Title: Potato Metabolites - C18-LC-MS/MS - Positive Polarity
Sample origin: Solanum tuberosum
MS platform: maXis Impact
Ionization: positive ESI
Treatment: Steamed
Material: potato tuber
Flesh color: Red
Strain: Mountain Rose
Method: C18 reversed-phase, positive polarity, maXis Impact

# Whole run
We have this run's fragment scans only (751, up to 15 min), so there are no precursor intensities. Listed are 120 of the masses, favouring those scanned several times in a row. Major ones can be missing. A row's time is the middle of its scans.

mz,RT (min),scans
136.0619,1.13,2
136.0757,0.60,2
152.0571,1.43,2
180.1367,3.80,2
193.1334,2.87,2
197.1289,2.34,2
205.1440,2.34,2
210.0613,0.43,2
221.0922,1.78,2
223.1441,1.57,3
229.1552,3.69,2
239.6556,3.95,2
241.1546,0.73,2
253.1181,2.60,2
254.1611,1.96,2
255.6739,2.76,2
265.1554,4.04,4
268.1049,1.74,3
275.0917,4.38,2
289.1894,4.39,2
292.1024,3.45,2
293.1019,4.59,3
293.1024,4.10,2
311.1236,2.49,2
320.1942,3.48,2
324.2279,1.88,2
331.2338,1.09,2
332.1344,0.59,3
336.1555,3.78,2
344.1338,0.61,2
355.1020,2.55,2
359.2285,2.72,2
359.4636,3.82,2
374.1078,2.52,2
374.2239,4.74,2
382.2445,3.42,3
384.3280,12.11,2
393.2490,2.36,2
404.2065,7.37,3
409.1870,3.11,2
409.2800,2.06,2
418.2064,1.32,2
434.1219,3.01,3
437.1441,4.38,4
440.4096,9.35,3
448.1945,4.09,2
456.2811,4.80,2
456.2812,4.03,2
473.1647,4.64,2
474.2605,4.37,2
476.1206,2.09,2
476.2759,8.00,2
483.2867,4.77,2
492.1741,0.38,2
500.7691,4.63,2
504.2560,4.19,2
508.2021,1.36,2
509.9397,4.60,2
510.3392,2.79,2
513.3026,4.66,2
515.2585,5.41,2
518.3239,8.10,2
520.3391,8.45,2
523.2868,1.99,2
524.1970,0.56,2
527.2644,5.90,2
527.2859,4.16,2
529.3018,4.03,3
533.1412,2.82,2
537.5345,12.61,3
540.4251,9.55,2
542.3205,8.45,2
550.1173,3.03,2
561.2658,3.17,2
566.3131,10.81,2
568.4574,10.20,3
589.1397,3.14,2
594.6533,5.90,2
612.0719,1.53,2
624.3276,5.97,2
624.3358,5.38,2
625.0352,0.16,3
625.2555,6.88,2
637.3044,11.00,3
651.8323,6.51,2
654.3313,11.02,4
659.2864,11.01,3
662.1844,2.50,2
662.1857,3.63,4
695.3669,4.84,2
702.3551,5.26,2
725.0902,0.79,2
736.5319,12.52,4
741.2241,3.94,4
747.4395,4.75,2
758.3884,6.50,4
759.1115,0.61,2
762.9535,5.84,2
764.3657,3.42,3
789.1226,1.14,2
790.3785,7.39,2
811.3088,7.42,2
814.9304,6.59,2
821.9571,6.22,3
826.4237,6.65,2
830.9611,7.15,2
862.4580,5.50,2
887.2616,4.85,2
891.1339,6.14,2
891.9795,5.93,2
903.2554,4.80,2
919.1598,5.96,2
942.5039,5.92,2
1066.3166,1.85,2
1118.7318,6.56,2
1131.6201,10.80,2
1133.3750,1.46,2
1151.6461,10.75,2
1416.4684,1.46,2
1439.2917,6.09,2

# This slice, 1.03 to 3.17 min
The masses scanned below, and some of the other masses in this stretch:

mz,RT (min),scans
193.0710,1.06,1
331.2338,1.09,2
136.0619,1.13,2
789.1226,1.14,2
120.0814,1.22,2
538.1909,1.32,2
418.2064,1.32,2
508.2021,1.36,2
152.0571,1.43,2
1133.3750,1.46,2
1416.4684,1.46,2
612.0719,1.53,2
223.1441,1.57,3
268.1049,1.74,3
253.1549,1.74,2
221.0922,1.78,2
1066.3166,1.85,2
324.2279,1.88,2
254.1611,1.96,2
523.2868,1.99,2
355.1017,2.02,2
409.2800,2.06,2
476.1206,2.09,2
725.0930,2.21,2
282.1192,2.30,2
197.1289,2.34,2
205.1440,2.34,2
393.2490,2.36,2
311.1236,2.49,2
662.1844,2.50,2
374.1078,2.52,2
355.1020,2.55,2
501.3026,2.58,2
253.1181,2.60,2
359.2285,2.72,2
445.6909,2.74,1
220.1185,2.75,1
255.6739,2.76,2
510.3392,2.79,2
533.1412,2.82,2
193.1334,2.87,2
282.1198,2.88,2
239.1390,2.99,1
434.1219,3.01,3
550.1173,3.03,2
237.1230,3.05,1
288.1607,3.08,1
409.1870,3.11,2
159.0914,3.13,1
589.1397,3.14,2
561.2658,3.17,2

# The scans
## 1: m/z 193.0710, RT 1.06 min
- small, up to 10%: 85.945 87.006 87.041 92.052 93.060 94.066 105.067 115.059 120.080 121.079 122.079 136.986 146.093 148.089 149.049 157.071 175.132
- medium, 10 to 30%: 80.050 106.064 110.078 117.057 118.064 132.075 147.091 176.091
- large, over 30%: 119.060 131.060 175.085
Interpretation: By mass alone: 119.060 C7H7N2+, 94.066 C6H8N+, 80.050 C5H6N+.

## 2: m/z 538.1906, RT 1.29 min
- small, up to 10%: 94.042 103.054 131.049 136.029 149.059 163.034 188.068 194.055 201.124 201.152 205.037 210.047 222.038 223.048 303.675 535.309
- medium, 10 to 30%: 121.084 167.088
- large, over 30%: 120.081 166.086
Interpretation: Best ion formula, uncertain: C25H32NO12+.
Annotated peaks:
  103.054: C8H7+
  131.049: C9H7O+
  166.086: C9H12NO2+
  222.038: C10H8NO5+

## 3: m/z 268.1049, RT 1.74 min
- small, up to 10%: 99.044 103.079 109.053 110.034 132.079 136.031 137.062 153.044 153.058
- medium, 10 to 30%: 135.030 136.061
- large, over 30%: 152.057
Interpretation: Formula C10H13N5O4, ion [M+H]+. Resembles 2'-Deoxyguanosine (Nc1nc(=O)c2ncn(C3CC(O)C(CO)O3)c2[nH]1) but not peak for peak; possibly an isomer.
Annotated peaks:
  110.034: C4H4N3O+
  135.030: C5H3N4O+
  152.057: C5H6N5O+

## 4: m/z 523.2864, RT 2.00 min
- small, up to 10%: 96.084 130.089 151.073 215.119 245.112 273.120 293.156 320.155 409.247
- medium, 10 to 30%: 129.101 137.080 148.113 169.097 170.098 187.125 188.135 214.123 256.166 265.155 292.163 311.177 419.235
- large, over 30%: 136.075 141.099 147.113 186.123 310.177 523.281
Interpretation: C24H39N6O7+; most likely C24H38N6O7 as [M+H]+. No structure assigned.
Annotated peaks:
  136.075: C8H10NO+
  147.113: C6H15N2O2+
  169.097: C8H13N2O2+
  186.123: C8H16N3O2+
  214.123: C14H16NO+
  215.119: C13H15N2O+
  256.166: C12H22N3O3+
  265.155: C14H21N2O3+
  273.120: C10H17N4O5+
  293.156: C9H21N6O5+
  310.177: C15H24N3O4+
  320.155: C11H22N5O6+
  419.235: C17H33N5O7+•
Candidates for C24H38N6O7 [M+H]+, with the chance of each:
  CC(C)C(NC(=O)C(N)CC(N)=O)C(=O)NC(Cc1ccc(O)cc1)C(=O)NC(CCCCN)C(=O)O (in silico) 19%
  something else 81%

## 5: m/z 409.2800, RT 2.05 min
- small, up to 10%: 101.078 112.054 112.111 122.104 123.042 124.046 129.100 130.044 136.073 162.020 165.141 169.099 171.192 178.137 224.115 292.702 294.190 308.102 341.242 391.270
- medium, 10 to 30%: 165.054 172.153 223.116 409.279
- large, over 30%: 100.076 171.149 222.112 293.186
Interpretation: C21H37N4O4+; most likely C21H36N4O4 as [M+H]+. No structure assigned.
Annotated peaks:
  100.076: C5H10NO+
  112.111: C7H14N+
  165.054: C9H9O3+
  171.149: C9H19N2O+
  222.112: C12H16NO3+
  293.186: C16H25N2O3+
  391.270: C21H35N4O3+ loss of H2O
  409.279: precursor
Candidates for C21H36N4O4 [M+H]+, with the chance of each:
  CC(=O)NCCCNCCCCNCCCNC(=O)CCc1ccc(O)c(O)c1 (in silico) 20%
  CC(=O)NCCCNCCCCN(CCCN)C(=O)CCc1ccc(O)c(O)c1 (in silico) 3%
  something else 77%

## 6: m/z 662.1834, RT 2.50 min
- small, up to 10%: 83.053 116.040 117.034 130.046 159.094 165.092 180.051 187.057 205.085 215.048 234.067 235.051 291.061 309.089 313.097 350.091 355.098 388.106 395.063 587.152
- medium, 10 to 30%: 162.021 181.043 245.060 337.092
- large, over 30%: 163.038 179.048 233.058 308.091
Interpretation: C26H36N3O15S+; most likely C26H35N3O15S as [M+H]+. No structure assigned. Likely class: Carboxylic acids and derivatives.
Annotated peaks:
  117.034: C8H5O+
  159.094: C7H15N2S+
  163.038: C9H7O3+
  165.092: C10H13O2+
  181.043: C8H9N2OS+
  205.085: C12H13O3+
  234.067: C14H8N3O+
  587.152: C24H31N2O13S+ loss of C2H5NO2

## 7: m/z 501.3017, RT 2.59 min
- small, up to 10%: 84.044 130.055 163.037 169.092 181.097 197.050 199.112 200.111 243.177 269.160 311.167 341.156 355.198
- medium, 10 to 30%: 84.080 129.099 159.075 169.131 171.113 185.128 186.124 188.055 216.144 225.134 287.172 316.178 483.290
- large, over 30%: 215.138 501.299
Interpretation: Neutral losses: H2O to 483.290. By mass alone: 84.044 C4H6NO+.

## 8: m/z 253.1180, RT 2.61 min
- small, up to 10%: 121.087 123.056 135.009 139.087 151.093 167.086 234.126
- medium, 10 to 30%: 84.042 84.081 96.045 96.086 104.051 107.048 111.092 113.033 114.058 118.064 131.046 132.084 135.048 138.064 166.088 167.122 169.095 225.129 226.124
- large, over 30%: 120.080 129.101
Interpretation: Best ion formula, uncertain: C12H17N2O4+. A better scan would help confirm this.

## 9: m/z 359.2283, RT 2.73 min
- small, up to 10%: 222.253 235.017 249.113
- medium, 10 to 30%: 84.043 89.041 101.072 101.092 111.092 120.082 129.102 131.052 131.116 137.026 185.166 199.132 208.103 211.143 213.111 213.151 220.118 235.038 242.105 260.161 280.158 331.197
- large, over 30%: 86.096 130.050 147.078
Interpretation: C16H31N4O5+; most likely C16H30N4O5 as [M+H]+. No structure assigned. A better scan would help confirm this.
Annotated peaks:
  86.096: C5H12N+
  101.072: C4H9N2O+
  111.092: C6H11N2+
  130.050: C5H8NO3+
  185.166: C10H21N2O+
  199.132: C11H19O3+
  211.143: C11H19N2O2+
  213.151: C15H19N+•
  220.118: C9H18NO5+
  260.161: C11H22N3O4+ loss of C5H9NO
  331.197: C14H27N4O5+ loss of C2H4
Candidates for C16H30N4O5 [M+H]+, with the chance of each:
  Val-Leu-Gln, CC(C)CC(NC(=O)C(N)C(C)C)C(=O)NC(CCC(N)=O)C(=O)O 27%
  Val-Ile-Gln, CCC(C)C(NC(=O)C(N)C(C)C)C(=O)NC(CCC(N)=O)C(=O)O 10%
  something else 63%

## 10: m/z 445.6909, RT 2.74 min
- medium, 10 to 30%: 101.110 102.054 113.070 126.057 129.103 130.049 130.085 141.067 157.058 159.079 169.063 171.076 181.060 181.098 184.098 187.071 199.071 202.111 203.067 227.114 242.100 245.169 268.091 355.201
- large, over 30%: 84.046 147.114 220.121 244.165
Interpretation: By mass alone: 102.054 C4H8NO2+.

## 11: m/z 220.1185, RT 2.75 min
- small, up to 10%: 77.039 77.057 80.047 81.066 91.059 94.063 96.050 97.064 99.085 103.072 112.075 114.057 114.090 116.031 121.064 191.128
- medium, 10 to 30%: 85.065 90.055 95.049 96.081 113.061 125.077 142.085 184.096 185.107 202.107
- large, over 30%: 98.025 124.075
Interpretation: Ion formula C9H18NO5+; adduct and structure open. Likely class: Organooxygen compounds.
Annotated peaks:
  77.039: C6H5+
  85.065: C5H9O+
  90.055: C3H8NO2+
  95.049: C6H7O+
  96.081: C6H10N+
  97.064: C6H9O+
  98.025: C4H4NO2+
  112.075: C6H10NO+
  114.090: C6H12NO+
  121.064: C8H9O+
  124.075: C7H10NO+
  184.096: C9H14NO3+ loss of 2 H2O
  202.107: C9H16NO4+ loss of H2O

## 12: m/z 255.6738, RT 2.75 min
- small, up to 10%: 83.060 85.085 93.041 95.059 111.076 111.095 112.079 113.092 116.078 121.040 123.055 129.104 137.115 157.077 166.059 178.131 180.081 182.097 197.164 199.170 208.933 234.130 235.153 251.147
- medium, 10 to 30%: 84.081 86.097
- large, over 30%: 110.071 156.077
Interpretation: No annotation.

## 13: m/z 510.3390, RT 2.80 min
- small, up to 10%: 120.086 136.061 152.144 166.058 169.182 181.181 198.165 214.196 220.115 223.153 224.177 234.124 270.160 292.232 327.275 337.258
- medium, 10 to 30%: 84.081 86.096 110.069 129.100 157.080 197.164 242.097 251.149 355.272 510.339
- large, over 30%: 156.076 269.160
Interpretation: C24H44N7O5+; most likely C24H43N7O5 as [M+H]+. No structure assigned.
Annotated peaks:
  84.081: C5H10N+
  86.096: C5H12N+
  136.061: C4H10NO4+
  152.144: C10H18N+
  156.076: C6H10N3O2+
  197.164: C11H21N2O+
  223.153: C10H23O5+
  234.124: C12H16N3O2+
  242.097: C18H12N+
  269.160: C12H21N4O3+
  270.160: C16H20N3O+
  327.275: C17H35N4O2+
  510.339: precursor

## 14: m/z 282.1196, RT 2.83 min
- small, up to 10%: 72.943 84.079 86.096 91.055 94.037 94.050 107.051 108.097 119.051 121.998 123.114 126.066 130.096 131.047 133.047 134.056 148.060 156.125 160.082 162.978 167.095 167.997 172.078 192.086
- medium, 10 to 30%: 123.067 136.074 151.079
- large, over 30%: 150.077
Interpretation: Ion formula C11H16N5O4+; adduct and structure open. Likely class: Purine nucleosides.
Annotated peaks:
  121.998: C4N3O2+
  123.067: C5H7N4+
  134.056: C3H8N3O3+
  150.077: C6H8N5+

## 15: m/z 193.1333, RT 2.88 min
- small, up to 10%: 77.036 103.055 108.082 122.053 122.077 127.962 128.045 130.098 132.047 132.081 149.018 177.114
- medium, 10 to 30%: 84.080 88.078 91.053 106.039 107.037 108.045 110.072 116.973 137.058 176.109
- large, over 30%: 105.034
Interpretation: C11H17N2O+; most likely C11H16N2O as [M+H]+. No structure assigned.
Annotated peaks:
  84.080: C5H10N+
  103.055: C8H7+ loss of C3H10N2O
  105.034: C7H5O+ loss of C4H12N2
  108.045: C6H6NO+ loss of C5H11N
  132.081: C9H10N+ loss of C2H7NO
Candidates for C11H16N2O [M+H]+, with the chance of each:
  Aminobutyl benzamide, NCCCCNC(=O)c1ccccc1 13%
  something else 87%

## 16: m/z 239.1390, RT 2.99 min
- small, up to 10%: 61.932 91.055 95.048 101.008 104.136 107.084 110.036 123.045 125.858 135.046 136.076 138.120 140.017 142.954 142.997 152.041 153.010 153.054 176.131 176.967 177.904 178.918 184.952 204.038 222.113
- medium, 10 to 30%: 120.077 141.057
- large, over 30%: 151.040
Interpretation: C12H19N2O3+; most likely C12H18N2O3 as [M+H]+. No structure assigned.
Annotated peaks:
  91.055: C7H7+
  123.045: C7H7O2+
  136.076: C8H10NO+
  141.057: C10H7N+•
  151.040: C8H7O3+ loss of C4H12N2
  153.054: C8H9O3+ loss of C4H10N2
  222.113: C12H16NO3+ loss of NH3
Candidates for C12H18N2O3 [M+H]+, with the chance of each:
  N-(4-aminobutyl)-3-hydroxy-4-methoxybenzamide, COc1ccc(C(=O)NCCCCN)cc1O 13%
  COc1cc(C(=O)NCCCCN)ccc1O (in silico) 11%
  N-(3-aminobutyl)-3-hydroxy-4-methoxybenzamide, COc1ccc(C(=O)NCCC(C)N)cc1O 3%
  something else 73%

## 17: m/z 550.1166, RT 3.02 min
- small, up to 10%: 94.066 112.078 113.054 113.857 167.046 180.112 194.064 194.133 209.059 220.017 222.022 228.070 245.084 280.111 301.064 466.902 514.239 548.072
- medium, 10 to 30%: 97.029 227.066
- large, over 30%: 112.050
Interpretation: Tentatively Nc1ccn(C2OC(COP(=O)(O)OC3C(O)C(CO)OC3n3ccc(=O)[nH]c3=O)C(O)C2O)c(=O)n1 or a related isomer (C18H24N5O13P, [M+H]+). Likely class: Pyrimidine nucleotides.
Annotated peaks:
  94.066: C6H8N+
  97.029: C5H5O2+
  112.050: C4H6N3O+

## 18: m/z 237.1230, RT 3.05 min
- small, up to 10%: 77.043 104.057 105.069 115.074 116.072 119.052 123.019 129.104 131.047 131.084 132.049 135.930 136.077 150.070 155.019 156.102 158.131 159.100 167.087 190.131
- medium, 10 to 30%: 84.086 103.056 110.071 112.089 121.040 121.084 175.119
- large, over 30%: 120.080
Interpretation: C12H17N2O3+; most likely C12H16N2O3 as [M+H]+. No structure assigned. A better scan would help confirm this.
Annotated peaks:
  105.069: C8H9+
  121.040: C6H5N2O+
  123.019: C5H3N2O2+
  156.102: C8H14NO2+ loss of C4H3NO
Candidates for C12H16N2O3 [M+H]+, with the chance of each:
  beta-Ala-Phe, NCCC(=O)NC(Cc1ccccc1)C(=O)O 19%
  Ala-phe, CC(N)C(=O)NC(Cc1ccccc1)C(=O)O 6%
  2-(ethylcarbamoylamino)-3-phenylpropanoic acid, CCNC(=O)NC(Cc1ccccc1)C(=O)O 3%
  something else 72%

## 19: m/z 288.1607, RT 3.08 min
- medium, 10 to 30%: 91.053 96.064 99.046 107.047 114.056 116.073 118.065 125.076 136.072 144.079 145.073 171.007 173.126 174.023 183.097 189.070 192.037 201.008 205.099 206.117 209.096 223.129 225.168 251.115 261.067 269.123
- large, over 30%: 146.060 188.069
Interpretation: C17H22NO3+; most likely C17H21NO3 as [M+H]+. No structure assigned. Much of the strong signal is not assigned to this ion.

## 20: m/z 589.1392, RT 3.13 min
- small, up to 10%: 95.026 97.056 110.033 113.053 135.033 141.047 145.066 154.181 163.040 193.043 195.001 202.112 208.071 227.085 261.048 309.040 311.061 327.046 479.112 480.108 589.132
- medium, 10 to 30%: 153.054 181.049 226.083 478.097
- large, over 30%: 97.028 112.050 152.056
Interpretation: Tentatively Nc1ccn(C2OC(COP(=O)(O)OC3C(CO)OC(n4cnc5c(=O)[nH]c(N)nc54)C3O)C(O)C2O)c(=O)n1 or a related isomer (C19H25N8O12P, [M+H]+).
Annotated peaks:
  97.028: C5H5O2+
  112.050: C4H6N3O+
Candidates for C19H25N8O12P [M+H]+, with the chance of each:
  Nc1ccn(C2OC(COP(=O)(O)OC3C(CO)OC(n4cnc5c(=O)[nH]c(N)nc54)C3O)C(O)C2O)c(=O)n1 14%
  N=c1ccn(C2OC(CO)C(O)C2OP(=O)(O)OCC2OC(n3cnc4c(O)nc(=N)[nH]c43)C(O)C2O)c(O)n1 12%
  Nc1ccn(C2OC(CO)C(OP(=O)(O)OCC3OC(n4cnc5c(=O)[nH]c(N)nc54)C(O)C3O)C2O)c(=O)n1 6%
  something else 68%

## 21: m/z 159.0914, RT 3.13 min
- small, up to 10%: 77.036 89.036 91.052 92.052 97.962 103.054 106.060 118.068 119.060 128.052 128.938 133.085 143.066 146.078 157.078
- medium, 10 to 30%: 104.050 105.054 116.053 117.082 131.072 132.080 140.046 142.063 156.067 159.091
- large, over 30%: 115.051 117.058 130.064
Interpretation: Best ion formula, uncertain: C10H11N2+. This spectrum alone may not be enough to confirm it.

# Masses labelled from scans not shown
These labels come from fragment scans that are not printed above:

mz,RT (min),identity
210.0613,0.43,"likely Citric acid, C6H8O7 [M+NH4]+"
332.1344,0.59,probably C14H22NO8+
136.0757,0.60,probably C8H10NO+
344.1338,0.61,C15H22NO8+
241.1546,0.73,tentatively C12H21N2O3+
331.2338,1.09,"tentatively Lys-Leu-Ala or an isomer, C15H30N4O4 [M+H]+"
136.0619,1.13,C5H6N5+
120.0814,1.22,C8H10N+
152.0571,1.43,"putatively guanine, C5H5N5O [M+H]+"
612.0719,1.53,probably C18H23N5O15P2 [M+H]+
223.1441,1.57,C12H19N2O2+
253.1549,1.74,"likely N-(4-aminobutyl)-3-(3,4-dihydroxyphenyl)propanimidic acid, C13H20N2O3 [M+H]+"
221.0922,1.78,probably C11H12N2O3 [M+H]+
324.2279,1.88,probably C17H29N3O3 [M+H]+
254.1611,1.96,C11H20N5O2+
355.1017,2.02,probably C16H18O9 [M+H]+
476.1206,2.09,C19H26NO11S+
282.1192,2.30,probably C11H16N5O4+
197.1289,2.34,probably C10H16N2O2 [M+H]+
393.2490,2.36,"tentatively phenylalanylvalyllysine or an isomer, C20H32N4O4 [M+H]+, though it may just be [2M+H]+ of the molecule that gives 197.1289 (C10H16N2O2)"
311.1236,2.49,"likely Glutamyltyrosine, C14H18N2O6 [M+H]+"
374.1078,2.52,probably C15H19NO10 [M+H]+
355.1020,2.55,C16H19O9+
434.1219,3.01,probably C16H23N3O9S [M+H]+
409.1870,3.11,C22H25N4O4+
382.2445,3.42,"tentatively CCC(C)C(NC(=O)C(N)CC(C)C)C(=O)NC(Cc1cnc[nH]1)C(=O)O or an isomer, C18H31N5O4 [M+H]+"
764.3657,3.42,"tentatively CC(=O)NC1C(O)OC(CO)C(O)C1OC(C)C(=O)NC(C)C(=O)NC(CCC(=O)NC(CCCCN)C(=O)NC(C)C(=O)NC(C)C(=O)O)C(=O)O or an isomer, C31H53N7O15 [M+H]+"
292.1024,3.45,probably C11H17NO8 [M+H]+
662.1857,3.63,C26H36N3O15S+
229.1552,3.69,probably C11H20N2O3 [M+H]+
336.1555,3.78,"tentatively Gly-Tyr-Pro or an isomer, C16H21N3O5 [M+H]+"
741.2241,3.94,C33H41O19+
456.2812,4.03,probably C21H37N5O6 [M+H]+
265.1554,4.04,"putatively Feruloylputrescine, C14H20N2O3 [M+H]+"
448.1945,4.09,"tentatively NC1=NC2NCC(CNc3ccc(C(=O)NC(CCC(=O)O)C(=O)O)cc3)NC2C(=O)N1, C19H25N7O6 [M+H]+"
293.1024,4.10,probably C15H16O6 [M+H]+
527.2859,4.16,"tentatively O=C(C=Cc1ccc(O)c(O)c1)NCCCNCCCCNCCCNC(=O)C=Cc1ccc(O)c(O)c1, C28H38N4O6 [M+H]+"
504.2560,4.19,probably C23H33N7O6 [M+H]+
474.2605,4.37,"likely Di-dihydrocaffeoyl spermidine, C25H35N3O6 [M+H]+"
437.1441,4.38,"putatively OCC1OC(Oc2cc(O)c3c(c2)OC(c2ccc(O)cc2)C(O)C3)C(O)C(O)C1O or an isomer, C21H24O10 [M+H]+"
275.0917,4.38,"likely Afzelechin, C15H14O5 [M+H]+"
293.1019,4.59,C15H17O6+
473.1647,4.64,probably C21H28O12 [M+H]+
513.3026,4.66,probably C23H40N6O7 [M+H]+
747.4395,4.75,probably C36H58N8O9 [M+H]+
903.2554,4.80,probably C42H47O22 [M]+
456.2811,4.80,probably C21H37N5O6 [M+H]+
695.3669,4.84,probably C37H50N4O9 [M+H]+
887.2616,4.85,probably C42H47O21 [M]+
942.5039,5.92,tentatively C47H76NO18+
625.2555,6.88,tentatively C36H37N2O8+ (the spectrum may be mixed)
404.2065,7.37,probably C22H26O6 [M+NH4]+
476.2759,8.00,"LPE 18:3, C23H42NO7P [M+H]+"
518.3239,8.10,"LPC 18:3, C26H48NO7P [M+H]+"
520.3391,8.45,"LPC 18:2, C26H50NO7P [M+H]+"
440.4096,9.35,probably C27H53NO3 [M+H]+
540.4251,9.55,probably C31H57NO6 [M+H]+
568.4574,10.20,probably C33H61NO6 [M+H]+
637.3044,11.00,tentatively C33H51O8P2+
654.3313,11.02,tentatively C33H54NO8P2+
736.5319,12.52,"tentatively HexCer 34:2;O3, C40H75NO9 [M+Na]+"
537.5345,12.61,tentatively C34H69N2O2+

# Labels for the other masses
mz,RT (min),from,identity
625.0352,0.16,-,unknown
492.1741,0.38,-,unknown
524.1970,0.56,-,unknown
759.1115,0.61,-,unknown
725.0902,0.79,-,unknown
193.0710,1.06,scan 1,unknown
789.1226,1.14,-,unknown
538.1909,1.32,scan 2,tentatively C25H32NO12+
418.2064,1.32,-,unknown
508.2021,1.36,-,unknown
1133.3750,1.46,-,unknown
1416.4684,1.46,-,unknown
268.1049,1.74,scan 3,"tentatively 2'-Deoxyguanosine or an isomer, C10H13N5O4 [M+H]+"
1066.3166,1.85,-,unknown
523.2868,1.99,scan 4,probably C24H38N6O7 [M+H]+
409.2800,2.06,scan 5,probably C21H36N4O4 [M+H]+
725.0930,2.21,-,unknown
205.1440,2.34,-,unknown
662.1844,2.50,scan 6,probably C26H35N3O15S [M+H]+
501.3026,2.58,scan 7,unknown
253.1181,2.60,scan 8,tentatively C12H17N2O4+
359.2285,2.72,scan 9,probably C16H30N4O5 [M+H]+
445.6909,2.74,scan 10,unknown
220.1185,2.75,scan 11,C9H18NO5+
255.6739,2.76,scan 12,unknown
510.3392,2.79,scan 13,probably C24H43N7O5 [M+H]+
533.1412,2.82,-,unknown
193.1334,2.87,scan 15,probably C11H16N2O [M+H]+
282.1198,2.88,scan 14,C11H16N5O4+
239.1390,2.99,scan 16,probably C12H18N2O3 [M+H]+
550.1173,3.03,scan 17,"tentatively Nc1ccn(C2OC(COP(=O)(O)OC3C(O)C(CO)OC3n3ccc(=O)[nH]c3=O)C(O)C2O)c(=O)n1 or an isomer, C18H24N5O13P [M+H]+"
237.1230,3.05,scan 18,probably C12H16N2O3 [M+H]+
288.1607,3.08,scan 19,probably C17H21NO3 [M+H]+ (the spectrum may be mixed)
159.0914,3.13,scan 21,tentatively C10H11N2+
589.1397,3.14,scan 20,"tentatively Nc1ccn(C2OC(COP(=O)(O)OC3C(CO)OC(n4cnc5c(=O)[nH]c(N)nc54)C3O)C(O)C2O)c(=O)n1 or an isomer, C19H25N8O12P [M+H]+"
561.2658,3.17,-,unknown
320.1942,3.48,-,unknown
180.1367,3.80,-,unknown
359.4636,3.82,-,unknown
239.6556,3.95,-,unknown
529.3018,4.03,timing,probably [2M+H]+ of the molecule that gives 265.1554 (putatively Feruloylputrescine)
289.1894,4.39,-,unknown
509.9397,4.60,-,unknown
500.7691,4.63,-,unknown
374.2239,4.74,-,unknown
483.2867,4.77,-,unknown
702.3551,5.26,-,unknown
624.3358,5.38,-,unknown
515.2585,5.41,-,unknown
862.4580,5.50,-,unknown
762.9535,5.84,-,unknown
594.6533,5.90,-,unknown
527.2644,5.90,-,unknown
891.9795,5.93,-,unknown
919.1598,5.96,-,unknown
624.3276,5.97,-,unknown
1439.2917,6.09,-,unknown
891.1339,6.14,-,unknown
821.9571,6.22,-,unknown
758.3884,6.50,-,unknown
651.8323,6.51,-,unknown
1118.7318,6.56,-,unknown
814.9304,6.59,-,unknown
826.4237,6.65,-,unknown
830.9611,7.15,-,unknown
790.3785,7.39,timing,probably [2M+NH4]+ of the molecule that gives 404.2065 (C22H26O6)
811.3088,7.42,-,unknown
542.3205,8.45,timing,probably [M+Na]+ of the molecule that gives 520.3391 (LPC 18:2)
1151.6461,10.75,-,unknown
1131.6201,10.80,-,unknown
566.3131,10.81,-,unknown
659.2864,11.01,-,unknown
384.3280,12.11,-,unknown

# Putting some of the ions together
- At 4.04 min, 2 masses probably come from one molecule, putatively Feruloylputrescine (C14H20N2O3): 265.1554 [M+H]+ and 529.3018 [2M+H]+.
- At 7.37 min, 2 masses probably come from one molecule, C22H26O6: 404.2065 [M+NH4]+ and 790.3785 [2M+NH4]+.
- At 8.45 min, 2 masses probably come from one molecule, LPC 18:2 (C26H50NO7P): 520.3391 [M+H]+ and 542.3205 [M+Na]+.